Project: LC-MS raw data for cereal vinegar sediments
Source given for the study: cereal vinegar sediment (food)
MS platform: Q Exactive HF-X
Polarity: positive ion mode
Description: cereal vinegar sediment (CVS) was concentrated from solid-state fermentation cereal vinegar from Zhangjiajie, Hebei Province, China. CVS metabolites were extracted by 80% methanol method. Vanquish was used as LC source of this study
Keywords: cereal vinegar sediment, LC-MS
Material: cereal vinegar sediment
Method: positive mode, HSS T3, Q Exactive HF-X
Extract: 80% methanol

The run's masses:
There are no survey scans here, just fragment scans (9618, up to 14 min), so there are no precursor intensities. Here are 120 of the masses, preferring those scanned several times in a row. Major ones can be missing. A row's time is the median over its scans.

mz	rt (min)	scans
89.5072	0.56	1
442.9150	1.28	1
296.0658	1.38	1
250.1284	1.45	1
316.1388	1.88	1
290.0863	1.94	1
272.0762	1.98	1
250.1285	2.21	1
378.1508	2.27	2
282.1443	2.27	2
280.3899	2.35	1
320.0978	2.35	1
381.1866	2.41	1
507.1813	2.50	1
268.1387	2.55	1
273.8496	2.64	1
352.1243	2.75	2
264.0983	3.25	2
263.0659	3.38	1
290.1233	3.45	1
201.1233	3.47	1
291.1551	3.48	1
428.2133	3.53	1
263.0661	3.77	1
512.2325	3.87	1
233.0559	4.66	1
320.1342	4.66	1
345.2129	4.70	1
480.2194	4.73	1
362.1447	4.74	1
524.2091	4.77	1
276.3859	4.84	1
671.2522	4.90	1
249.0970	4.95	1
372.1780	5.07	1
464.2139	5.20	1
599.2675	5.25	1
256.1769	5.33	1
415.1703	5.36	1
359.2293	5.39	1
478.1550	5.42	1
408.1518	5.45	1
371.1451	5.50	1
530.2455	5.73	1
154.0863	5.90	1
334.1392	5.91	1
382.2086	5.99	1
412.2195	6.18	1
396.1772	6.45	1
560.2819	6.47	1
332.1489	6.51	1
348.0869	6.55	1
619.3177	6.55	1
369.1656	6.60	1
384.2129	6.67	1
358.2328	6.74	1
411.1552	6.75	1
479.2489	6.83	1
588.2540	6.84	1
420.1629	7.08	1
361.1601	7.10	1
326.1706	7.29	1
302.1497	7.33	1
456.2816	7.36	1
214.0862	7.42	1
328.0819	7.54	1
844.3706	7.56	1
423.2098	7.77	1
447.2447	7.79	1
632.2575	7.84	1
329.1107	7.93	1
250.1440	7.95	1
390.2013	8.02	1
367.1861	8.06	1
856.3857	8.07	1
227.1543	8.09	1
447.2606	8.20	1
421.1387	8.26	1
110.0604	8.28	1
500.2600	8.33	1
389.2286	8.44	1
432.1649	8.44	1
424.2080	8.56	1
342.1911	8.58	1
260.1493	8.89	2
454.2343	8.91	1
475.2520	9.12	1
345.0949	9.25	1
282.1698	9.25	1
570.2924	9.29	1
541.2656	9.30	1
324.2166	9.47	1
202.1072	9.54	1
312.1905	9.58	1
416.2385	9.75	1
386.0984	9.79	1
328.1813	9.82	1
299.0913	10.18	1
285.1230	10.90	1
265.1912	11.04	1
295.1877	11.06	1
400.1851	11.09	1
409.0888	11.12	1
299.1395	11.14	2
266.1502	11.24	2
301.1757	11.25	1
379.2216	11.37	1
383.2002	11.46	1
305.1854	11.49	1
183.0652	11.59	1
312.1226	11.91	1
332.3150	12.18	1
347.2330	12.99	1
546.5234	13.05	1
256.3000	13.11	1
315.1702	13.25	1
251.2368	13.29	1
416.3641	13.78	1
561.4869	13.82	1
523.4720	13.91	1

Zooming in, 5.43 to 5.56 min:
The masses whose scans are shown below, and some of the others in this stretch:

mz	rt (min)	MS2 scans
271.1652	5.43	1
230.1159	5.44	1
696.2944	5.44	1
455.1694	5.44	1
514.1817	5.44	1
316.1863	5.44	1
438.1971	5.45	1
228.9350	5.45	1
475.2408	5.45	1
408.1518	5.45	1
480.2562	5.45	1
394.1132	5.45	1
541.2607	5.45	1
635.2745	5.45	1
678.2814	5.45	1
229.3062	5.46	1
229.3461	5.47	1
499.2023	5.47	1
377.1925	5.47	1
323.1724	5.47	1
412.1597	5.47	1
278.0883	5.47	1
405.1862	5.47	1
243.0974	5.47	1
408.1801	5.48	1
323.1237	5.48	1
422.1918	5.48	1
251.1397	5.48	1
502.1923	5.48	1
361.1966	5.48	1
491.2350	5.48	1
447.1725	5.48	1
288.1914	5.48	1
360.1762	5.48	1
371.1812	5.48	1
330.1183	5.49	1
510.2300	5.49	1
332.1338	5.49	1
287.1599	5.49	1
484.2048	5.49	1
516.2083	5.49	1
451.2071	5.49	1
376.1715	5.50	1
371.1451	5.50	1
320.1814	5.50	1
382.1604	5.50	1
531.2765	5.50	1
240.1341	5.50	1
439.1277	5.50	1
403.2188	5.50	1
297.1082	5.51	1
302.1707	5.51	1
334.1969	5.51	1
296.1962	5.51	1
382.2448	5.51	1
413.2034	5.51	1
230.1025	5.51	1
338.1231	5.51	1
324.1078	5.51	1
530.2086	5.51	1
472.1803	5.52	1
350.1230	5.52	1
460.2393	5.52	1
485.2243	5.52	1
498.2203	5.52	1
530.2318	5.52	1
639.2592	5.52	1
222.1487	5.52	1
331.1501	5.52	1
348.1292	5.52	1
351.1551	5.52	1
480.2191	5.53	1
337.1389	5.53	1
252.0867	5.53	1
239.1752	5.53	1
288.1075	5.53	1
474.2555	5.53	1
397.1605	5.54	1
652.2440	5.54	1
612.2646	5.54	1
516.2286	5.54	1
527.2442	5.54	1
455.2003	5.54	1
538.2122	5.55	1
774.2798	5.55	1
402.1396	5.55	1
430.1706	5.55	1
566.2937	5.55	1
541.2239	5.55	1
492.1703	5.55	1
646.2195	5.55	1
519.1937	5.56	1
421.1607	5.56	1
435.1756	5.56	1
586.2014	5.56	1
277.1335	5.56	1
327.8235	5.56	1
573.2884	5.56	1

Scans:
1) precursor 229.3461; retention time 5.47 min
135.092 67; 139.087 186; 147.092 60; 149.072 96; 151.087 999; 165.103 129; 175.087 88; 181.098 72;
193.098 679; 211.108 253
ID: Unknown.

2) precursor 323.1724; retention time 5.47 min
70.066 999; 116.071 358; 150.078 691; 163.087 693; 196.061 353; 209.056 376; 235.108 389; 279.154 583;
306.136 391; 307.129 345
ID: Small ions: 150.078 C6H8N5+, 116.071 C5H10NO2+, 70.066 C4H8N+. Possible markers: 70.066 (proline immonium).

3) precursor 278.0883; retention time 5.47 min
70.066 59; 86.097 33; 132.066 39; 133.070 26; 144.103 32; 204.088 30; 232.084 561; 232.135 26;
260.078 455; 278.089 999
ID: Formula only (level 4): C11H11N5O4, [M+H]+.
Peak assignments: 70.066: C4H8N+ | 204.088: C9H10N5O+ (loss of C2H2O3) | 232.084: C10H10N5O2+ (loss of CH2O2) | 260.078: C11H10N5O3+ (loss of H2O) | 278.089: C11H12N5O4+ (precursor)

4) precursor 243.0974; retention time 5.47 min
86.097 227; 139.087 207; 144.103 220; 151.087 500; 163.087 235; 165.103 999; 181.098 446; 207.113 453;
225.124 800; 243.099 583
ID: The ion is C10H15N2O5+. Confidence 0.99.
Peak assignments: 86.097: C5H12N+ | 139.087: C7H11N2O+ | 144.103: C7H14NO2+ (loss of C3HNO3) | 151.087: C8H11N2O+ (loss of C2H4O4) | 163.087: C9H11N2O+ (loss of CH4O4) | 165.103: C9H13N2O+ (loss of CH2O4) | 181.098: C9H13N2O2+ (loss of CH2O3) | 243.099: C10H15N2O5+ (precursor)

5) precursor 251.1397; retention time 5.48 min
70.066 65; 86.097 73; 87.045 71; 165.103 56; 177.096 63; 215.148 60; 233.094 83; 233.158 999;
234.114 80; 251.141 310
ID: Small ions: 165.103 C9H13N2O+, 87.045 C4H7O2+, 86.097 C5H12N+, 70.066 C4H8N+.

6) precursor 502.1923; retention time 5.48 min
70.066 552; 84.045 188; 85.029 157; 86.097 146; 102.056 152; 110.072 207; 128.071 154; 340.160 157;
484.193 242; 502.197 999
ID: Small ions: 128.071 C6H10NO2+, 110.072 C5H8N3+, 102.056 C4H8NO2+, 86.097 C5H12N+, 85.029 C4H5O2+, 84.045 C4H6NO+, 70.066 C4H8N+. Possible markers: 110.072 (histidine immonium), 86.097 (leucine or isoleucine immonium), 84.045 (glutamate or glutamine fragment).

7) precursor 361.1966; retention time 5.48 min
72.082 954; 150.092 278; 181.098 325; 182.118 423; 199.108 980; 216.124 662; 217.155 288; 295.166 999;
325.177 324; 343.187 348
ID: Best ion formula, uncertain: C16H29N2O7+. Confidence 0.88.
Peak assignments: 72.082: C4H10N+ | 150.092: C9H12NO+ | 181.098: C9H13N2O2+ | 182.118: C10H16NO2+ | 199.108: C9H15N2O3+ | 216.124: C10H18NO4+ | 217.155: C10H21N2O3+ | 295.166: C15H23N2O4+ | 325.177: C16H25N2O5+ (loss of 2 H2O) | 343.187: C16H27N2O6+ (loss of H2O)

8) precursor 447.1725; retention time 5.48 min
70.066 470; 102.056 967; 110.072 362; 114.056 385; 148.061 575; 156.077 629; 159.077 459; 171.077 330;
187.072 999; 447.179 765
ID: Small ions: 171.077 C7H11N2O3+, 159.077 C6H11N2O3+, 156.077 C6H10N3O2+, 114.056 C5H8NO2+, 110.072 C5H8N3+, 102.056 C4H8NO2+, 70.066 C4H8N+. Possible markers: 110.072 (histidine immonium), 70.066 (proline immonium). Ranked ion formulas (unconfirmed): C17H27N4O10+ 0.21.

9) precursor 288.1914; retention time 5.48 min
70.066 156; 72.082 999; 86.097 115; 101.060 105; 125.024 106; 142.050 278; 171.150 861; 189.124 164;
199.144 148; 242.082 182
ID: C13H26N3O4+; most likely C13H25N3O4 as [M+H]+. No structure assigned. Confidence 0.99.
Peak assignments: 70.066: C4H8N+ | 72.082: C4H10N+ | 86.097: C5H12N+ | 101.060: C5H9O2+ | 125.024: C6H5O3+ | 142.050: C6H8NO3+ | 171.150: C9H19N2O+ | 189.124: C8H17N2O3+ (loss of C5H9NO) | 199.144: C10H19N2O2+ (loss of C3H7NO2)

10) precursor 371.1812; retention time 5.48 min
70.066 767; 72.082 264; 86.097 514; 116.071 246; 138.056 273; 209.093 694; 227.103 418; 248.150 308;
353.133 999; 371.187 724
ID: Small ions: 138.056 C7H8NO2+, 116.071 C5H10NO2+, 86.097 C5H12N+, 72.082 C4H10N+, 70.066 C4H8N+. Possible markers: 86.097 (leucine or isoleucine immonium), 70.066 (proline immonium).

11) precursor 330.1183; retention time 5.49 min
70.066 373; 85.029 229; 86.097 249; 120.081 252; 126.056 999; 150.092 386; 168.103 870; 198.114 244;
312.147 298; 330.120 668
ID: C14H20NO8+; most likely C14H19NO8 as [M+H]+. No structure assigned. Confidence 0.92.
Peak assignments: 70.066: C4H8N+ | 85.029: C4H5O2+ | 86.097: C5H12N+ | 120.081: C8H10N+ | 126.056: C6H8NO2+ | 150.092: C9H12NO+ | 168.103: C9H14NO2+ | 198.114: C10H16NO3+ | 330.120: C14H20NO8+ (precursor)

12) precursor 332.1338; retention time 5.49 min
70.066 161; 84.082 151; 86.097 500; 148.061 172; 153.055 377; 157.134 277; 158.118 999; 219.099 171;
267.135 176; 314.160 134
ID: Best ion formula, uncertain: C14H22NO8+. Confidence 0.72.
Peak assignments: 70.066: C4H8N+ | 84.082: C5H10N+ | 86.097: C5H12N+ | 148.061: C5H10NO4+ | 153.055: C8H9O3+ | 158.118: C8H16NO2+

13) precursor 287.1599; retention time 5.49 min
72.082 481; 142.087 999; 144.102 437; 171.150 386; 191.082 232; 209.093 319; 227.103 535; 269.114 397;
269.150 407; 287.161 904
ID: C13H23N2O5+; most likely C13H22N2O5 as [M+H]+. No structure assigned. Confidence 0.82. Class: Carboxylic acids and derivatives.
Peak assignments: 72.082: C4H10N+ | 142.087: C7H12NO2+ | 144.102: C7H14NO2+ | 171.150: C9H19N2O+ | 191.082: C10H11N2O2+ | 209.093: C10H13N2O3+ | 227.103: C10H15N2O4+ (loss of C3H8O) | 269.150: C13H21N2O4+ (loss of H2O) | 287.161: C13H23N2O5+ (precursor)
Possible structures for C13H22N2O5 [M+H]+ (probability): CC(C)(C)OC(=O)NC1CCCCN(CC(=O)O)C1=O: 15% | something else: 85%

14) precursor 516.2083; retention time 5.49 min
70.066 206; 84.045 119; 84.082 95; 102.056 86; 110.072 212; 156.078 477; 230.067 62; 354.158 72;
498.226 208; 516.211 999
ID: Neutral losses: C6H10O5 to 354.158. Small ions: 156.078 C6H10N3O2+, 110.072 C5H8N3+, 102.056 C4H8NO2+, 84.082 C5H10N+, 84.045 C4H6NO+, 70.066 C4H8N+. Possible markers: 110.072 (histidine immonium), 84.082 (lysine or pipecolate immonium), 84.045 (glutamate or glutamine fragment).

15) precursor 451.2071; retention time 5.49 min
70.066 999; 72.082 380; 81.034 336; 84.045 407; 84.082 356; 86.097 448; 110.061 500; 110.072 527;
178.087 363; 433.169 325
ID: Small ions: 110.072 C5H8N3+, 110.061 C6H8NO+, 86.097 C5H12N+, 84.082 C5H10N+, 84.045 C4H6NO+, 81.034 C5H5O+, 72.082 C4H10N+, 70.066 C4H8N+. Possible markers: 110.072 (histidine immonium), 86.097 (leucine or isoleucine immonium), 84.082 (lysine or pipecolate immonium).

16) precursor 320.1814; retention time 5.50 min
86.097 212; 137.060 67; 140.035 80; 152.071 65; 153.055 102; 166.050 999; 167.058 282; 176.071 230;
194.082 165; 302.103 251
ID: The ion is C13H26N3O6+. Another ion of the same compound would help confirm this. Confidence 0.93.
Peak assignments: 86.097: C5H12N+ | 137.060: C8H9O2+ | 140.035: C6H6NO3+ | 152.071: C8H10NO2+ | 153.055: C8H9O3+ | 166.050: C8H8NO3+ | 167.058: C8H9NO3+• | 176.071: C10H10NO2+ | 194.082: C10H12NO3+

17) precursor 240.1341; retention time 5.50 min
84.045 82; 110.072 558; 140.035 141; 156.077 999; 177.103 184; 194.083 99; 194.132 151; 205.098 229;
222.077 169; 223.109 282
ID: C11H18N3O3+; most likely C11H17N3O3 as [M+H]+. No structure assigned. Confidence 0.98. Class: Carboxylic acids and derivatives.
Peak assignments: 84.045: C4H6NO+ | 110.072: C5H8N3+ | 140.035: C6H6NO3+ | 156.077: C6H10N3O2+ (loss of C5H8O) | 177.103: C10H13N2O+ (loss of CH5NO2) | 205.098: C11H13N2O2+ (loss of H2O + NH3) | 223.109: C11H15N2O3+ (loss of NH3)

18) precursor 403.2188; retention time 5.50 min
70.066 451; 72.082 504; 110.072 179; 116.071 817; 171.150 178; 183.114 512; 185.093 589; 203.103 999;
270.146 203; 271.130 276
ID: C17H31N4O7+; most likely C17H30N4O7 as [M+H]+. No structure assigned. Confidence 1.00. Class: Polypeptides.
Peak assignments: 70.066: C4H8N+ | 72.082: C4H10N+ | 110.072: C5H8N3+ | 116.071: C5H10NO2+ | 171.150: C9H19N2O+ | 183.114: C9H15N2O2+ | 185.093: C8H13N2O3+ | 203.103: C8H15N2O4+ | 270.146: C12H20N3O4+ | 271.130: C12H19N2O5+

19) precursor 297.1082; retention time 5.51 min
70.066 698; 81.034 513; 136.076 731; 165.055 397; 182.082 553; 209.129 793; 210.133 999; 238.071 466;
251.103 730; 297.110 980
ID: C13H17N2O6+; most likely C13H16N2O6 as [M+H]+. No structure assigned. Confidence 0.80.
Peak assignments: 70.066: C4H8N+ | 81.034: C5H5O+ | 136.076: C8H10NO+ | 165.055: C9H9O3+ | 182.082: C9H12NO3+ | 209.129: C11H17N2O2+ (loss of C2O4) | 238.071: C11H12NO5+ (loss of C2H5NO) | 251.103: C12H15N2O4+ (loss of CH2O2) | 297.110: C13H17N2O6+ (precursor)
Possible structures for C13H16N2O6 [M+H]+ (probability): Aspartyltyrosine, NC(CC(=O)O)C(=O)NC(Cc1ccc(O)cc1)C(=O)O: 30% | NC(CC(=O)NC(Cc1ccc(O)cc1)C(=O)O)C(=O)O: 6% | something else: 64%

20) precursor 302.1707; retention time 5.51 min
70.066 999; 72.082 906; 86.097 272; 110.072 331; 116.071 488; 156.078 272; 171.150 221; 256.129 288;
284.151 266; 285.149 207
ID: Neutral losses: C2H6O to 256.129. Small ions: 156.078 C6H10N3O2+, 116.071 C5H10NO2+, 110.072 C5H8N3+, 86.097 C5H12N+, 72.082 C4H10N+, 70.066 C4H8N+. Possible markers: 110.072 (histidine immonium), 86.097 (leucine or isoleucine immonium), 70.066 (proline immonium). Ranked ion formulas (unconfirmed): C13H24N3O5+ 0.36.

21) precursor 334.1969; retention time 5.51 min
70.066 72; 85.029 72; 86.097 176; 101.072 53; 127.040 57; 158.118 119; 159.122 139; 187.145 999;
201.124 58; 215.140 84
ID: C14H28N3O6+; most likely C14H27N3O6 as [M+H]+. No structure assigned. Confidence 1.00.
Peak assignments: 70.066: C4H8N+ | 85.029: C4H5O2+ | 86.097: C5H12N+ | 101.072: C4H9N2O+ | 127.040: C6H7O3+ | 158.118: C8H16NO2+ | 187.145: C9H19N2O2+ | 201.124: C9H17N2O3+ | 215.140: C10H19N2O3+

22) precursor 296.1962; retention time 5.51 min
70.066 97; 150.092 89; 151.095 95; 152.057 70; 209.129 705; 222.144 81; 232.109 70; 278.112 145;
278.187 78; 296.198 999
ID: Neutral losses: H2O to 278.187. Ranked ion formulas (unconfirmed): C15H26N3O3+ 0.73. If right, neutral C15H25N3O3, [M+H]+. Assuming C15H26N3O3+: fragment formulas: 278.187 C15H24N3O2+, 209.129 C11H17N2O2+, 150.092 C9H12NO+, 70.066 C4H8N+.

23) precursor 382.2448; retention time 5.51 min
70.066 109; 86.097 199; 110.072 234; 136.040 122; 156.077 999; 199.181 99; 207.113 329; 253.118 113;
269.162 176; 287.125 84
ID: [M+H]+ of C18H31N5O4; a weak lead is CCC(C)C(NC(=O)C(Cc1cnc[nH]1)NC(=O)C(N)CC(C)C)C(=O)O or something close to it. Confidence 0.50. Class: Polypeptides.
Peak assignments: 70.066: C4H8N+ | 86.097: C5H12N+ | 110.072: C5H8N3+ | 136.040: C7H6NO2+ | 156.077: C6H10N3O2+ | 199.181: C11H23N2O+ | 207.113: C11H15N2O2+ | 253.118: C10H15N5O3+• | 269.162: C12H21N4O3+

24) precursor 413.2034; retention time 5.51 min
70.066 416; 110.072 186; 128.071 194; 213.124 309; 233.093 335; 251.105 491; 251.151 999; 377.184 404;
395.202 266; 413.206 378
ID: Neutral losses: 2 H2O to 377.184, C6H10O5 to 251.151. Small ions: 128.071 C6H10NO2+, 110.072 C5H8N3+, 70.066 C4H8N+. Possible markers: 110.072 (histidine immonium), 70.066 (proline immonium).

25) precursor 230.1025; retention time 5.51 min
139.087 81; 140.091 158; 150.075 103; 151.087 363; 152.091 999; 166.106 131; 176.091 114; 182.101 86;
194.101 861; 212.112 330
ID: The ion is C10H16NO5+. This scan alone may not settle the call.

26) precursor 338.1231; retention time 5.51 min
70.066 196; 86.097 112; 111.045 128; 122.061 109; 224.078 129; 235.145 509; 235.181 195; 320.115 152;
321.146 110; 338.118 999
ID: Neutral losses: H2O to 320.115. Small ions: 122.061 C7H8NO+, 111.045 C6H7O2+, 86.097 C5H12N+, 70.066 C4H8N+. Possible markers: 86.097 (leucine or isoleucine immonium), 70.066 (proline immonium).

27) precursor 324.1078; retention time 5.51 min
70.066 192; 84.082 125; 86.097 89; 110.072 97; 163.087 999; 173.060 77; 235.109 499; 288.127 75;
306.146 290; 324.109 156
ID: Best ion formula, uncertain: C15H18NO7+. Another ion of the same compound would help confirm this. Much of the strong signal is not assigned to this ion.

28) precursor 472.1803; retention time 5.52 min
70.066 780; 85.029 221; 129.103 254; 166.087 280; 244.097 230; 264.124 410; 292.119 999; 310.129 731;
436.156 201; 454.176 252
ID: Best ion formula, uncertain: C21H30NO11+. Confidence 0.72.
Peak assignments: 70.066: C4H8N+ | 85.029: C4H5O2+ | 166.087: C9H12NO2+ | 264.124: C14H18NO4+ | 292.119: C15H18NO5+ | 310.129: C15H20NO6+

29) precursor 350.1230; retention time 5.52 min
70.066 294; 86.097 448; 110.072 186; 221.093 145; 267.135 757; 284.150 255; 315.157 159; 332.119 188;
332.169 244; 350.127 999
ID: Best ion formula, uncertain: C17H20NO7+.

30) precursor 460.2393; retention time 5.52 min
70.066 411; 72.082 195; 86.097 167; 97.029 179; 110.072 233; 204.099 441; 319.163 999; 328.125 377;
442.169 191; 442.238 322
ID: Small ions: 110.072 C5H8N3+, 97.029 C5H5O2+, 86.097 C5H12N+, 72.082 C4H10N+, 70.066 C4H8N+. Possible markers: 110.072 (histidine immonium), 86.097 (leucine or isoleucine immonium), 70.066 (proline immonium).

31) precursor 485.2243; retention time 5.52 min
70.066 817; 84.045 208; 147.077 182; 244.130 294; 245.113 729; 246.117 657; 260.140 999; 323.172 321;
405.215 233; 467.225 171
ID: Small ions: 147.077 C5H11N2O3+, 84.045 C4H6NO+, 70.066 C4H8N+. Possible markers: 84.045 (glutamate or glutamine fragment), 70.066 (proline immonium). Ranked ion formulas (unconfirmed): C21H33N4O9+ 0.11.

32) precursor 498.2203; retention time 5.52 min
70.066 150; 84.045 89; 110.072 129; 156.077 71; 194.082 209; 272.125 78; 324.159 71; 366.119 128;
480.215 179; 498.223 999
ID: Best ion formula, uncertain: C21H32N5O9+. Confidence 0.56.
Peak assignments: 70.066: C4H8N+ | 84.045: C4H6NO+ | 110.072: C5H8N3+ | 156.077: C6H10N3O2+ | 194.082: C10H12NO3+ | 272.125: C11H18N3O5+ | 366.119: C17H20NO8+ | 498.223: C21H32N5O9+ (precursor)

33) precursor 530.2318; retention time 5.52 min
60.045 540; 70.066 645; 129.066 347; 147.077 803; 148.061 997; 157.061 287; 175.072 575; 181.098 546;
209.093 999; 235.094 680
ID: Small ions: 157.061 C6H9N2O3+, 147.077 C5H11N2O3+, 129.066 C5H9N2O2+, 70.066 C4H8N+, 60.045 C2H6NO+. Possible markers: 70.066 (proline immonium). Ranked ion formulas (unconfirmed): C27H36N3O6S+ 0.30.

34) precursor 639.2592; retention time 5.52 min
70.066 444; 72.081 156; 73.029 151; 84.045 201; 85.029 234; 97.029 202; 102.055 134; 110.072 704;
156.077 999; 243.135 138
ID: Small ions: 156.077 C6H10N3O2+, 110.072 C5H8N3+, 102.055 C4H8NO2+, 97.029 C5H5O2+, 85.029 C4H5O2+, 84.045 C4H6NO+, 73.029 C3H5O2+, 72.081 C4H10N+, 70.066 C4H8N+. Possible markers: 110.072 (histidine immonium), 84.045 (glutamate or glutamine fragment), 70.066 (proline immonium).

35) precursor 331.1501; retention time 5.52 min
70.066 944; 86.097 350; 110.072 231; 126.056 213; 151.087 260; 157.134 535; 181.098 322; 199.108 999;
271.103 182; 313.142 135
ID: C14H23N2O7+; most likely C14H22N2O7 as [M+H]+. No structure assigned. Confidence 0.92.
Peak assignments: 70.066: C4H8N+ | 86.097: C5H12N+ | 126.056: C6H8NO2+ | 151.087: C8H11N2O+ | 157.134: C8H17N2O+ | 181.098: C9H13N2O2+ | 199.108: C9H15N2O3+ | 313.142: C14H21N2O6+ (loss of H2O)

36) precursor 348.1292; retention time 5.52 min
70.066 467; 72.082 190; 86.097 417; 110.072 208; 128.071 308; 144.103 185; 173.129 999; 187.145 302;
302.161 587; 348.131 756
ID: The ion is C14H22NO9+. Another ion of the same compound would help confirm this.

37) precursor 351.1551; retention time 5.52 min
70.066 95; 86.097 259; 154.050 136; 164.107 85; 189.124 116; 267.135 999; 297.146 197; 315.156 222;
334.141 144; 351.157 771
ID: Ranked ion formulas (unconfirmed): C17H23N2O6+ 0.56. If right, neutral C17H22N2O6, [M+H]+. Assuming C17H23N2O6+: peaks explained: 297.146 C14H21N2O5+, 267.135 C13H19N2O4+, 189.124 C8H17N2O3+, 164.107 C10H14NO+, 154.050 C7H8NO3+, 86.097 C5H12N+, 70.066 C4H8N+.

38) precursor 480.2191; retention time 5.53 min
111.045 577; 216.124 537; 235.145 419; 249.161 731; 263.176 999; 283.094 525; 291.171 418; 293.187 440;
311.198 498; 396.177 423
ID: Small ions: 111.045 C6H7O2+.

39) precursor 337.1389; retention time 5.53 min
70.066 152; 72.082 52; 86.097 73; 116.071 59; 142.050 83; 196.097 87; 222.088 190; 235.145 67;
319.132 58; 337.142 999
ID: Best ion formula, uncertain: C16H21N2O6+. This scan alone may not settle the call. Confidence 0.69.
Peak assignments: 70.066: C4H8N+ | 72.082: C4H10N+ | 86.097: C5H12N+ | 116.071: C5H10NO2+ | 142.050: C6H8NO3+ | 196.097: C10H14NO3+ | 235.145: C13H19N2O2+ | 337.142: C16H21N2O6+ (precursor)

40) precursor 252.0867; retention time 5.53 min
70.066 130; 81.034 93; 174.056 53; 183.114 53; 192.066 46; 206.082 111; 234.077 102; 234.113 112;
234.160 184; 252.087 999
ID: The ion is C12H14NO5+. This scan alone may not settle the call. Confidence 0.91.
Peak assignments: 70.066: C4H8N+ | 81.034: C5H5O+ | 174.056: C10H8NO2+ (loss of C2H6O3) | 192.066: C10H10NO3+ (loss of C2H4O2) | 206.082: C11H12NO3+ (loss of CH2O2) | 234.077: C12H12NO4+ (loss of H2O) | 252.087: C12H14NO5+ (precursor)

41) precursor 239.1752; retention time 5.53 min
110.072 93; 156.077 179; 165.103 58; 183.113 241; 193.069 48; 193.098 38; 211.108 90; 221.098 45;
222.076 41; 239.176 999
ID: Best ion formula, uncertain: C13H23N2O2+. Another ion of the same compound would help confirm this.

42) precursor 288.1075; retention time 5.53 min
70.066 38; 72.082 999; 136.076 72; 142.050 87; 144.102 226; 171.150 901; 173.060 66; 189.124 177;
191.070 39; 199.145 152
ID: Best ion formula, uncertain: C12H18NO7+. Much of the strong signal is not assigned to this ion.

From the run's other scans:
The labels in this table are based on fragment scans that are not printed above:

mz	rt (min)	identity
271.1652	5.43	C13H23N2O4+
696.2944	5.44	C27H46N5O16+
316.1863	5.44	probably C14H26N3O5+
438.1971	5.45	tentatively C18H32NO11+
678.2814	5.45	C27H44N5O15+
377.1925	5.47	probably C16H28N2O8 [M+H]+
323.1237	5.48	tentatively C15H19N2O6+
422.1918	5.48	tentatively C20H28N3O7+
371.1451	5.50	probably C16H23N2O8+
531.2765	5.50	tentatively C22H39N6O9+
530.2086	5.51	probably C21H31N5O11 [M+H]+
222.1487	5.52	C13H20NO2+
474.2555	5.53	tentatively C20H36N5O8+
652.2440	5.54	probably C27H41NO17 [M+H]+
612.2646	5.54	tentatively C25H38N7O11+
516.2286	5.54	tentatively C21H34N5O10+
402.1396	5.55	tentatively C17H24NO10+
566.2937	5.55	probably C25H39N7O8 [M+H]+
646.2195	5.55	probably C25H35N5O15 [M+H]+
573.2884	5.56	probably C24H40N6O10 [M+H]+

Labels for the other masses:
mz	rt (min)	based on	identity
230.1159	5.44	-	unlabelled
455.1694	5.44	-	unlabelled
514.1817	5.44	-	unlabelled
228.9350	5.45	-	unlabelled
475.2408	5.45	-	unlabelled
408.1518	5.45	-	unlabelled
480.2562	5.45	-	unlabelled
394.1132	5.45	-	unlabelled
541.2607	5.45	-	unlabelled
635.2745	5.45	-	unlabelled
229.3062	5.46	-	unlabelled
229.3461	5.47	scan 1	unlabelled
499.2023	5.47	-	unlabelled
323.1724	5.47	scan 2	unlabelled
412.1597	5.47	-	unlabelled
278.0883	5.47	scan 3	probably C11H11N5O4 [M+H]+
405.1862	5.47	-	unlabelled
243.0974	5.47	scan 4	C10H15N2O5+
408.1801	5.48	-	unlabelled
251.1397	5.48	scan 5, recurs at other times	unlabelled (perhaps background, or a peak's tail)
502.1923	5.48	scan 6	unlabelled
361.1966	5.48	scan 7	tentatively C16H29N2O7+
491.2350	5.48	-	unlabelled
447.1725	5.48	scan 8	unlabelled
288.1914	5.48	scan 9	probably C13H25N3O4 [M+H]+
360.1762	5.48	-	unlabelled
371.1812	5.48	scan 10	unlabelled
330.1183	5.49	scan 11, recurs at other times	probably C14H19NO8 [M+H]+ (perhaps background, or a peak's tail)
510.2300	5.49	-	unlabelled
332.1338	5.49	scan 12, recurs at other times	tentatively C14H22NO8+ (perhaps background, or a peak's tail)
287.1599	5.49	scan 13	probably C13H22N2O5 [M+H]+
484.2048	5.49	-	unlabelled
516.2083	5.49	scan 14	unlabelled
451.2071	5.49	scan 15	unlabelled
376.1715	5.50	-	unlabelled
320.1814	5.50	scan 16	probably C13H26N3O6+
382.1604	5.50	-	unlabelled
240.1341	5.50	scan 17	probably C11H17N3O3 [M+H]+
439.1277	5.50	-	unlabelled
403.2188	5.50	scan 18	probably C17H30N4O7 [M+H]+
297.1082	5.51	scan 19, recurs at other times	probably C13H16N2O6 [M+H]+ (perhaps background, or a peak's tail)
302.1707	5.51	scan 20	unlabelled
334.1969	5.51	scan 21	probably C14H27N3O6 [M+H]+
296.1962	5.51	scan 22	unlabelled
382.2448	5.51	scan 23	tentatively CCC(C)C(NC(=O)C(Cc1cnc[nH]1)NC(=O)C(N)CC(C)C)C(=O)O or an isomer, C18H31N5O4 [M+H]+
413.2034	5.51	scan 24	unlabelled
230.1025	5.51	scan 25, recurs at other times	probably C10H16NO5+ (perhaps background, or a peak's tail)
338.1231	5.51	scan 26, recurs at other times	unlabelled (perhaps background, or a peak's tail)
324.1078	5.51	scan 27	tentatively C15H18NO7+ (the spectrum may be mixed)
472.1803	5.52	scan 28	tentatively C21H30NO11+
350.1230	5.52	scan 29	tentatively C17H20NO7+
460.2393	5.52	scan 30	unlabelled
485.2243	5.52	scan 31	unlabelled
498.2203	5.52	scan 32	tentatively C21H32N5O9+
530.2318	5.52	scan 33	unlabelled
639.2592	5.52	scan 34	unlabelled
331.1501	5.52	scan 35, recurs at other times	probably C14H22N2O7 [M+H]+ (perhaps background, or a peak's tail)
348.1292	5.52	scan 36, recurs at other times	probably C14H22NO9+ (perhaps background, or a peak's tail)
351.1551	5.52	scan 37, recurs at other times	unlabelled (perhaps background, or a peak's tail)
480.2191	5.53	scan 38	unlabelled
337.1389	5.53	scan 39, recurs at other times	tentatively C16H21N2O6+ (perhaps background, or a peak's tail)
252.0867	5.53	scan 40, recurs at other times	probably C12H14NO5+ (perhaps background, or a peak's tail)
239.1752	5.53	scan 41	tentatively C13H23N2O2+
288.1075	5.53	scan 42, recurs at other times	tentatively C12H18NO7+ (the spectrum may be mixed) (perhaps background, or a peak's tail)
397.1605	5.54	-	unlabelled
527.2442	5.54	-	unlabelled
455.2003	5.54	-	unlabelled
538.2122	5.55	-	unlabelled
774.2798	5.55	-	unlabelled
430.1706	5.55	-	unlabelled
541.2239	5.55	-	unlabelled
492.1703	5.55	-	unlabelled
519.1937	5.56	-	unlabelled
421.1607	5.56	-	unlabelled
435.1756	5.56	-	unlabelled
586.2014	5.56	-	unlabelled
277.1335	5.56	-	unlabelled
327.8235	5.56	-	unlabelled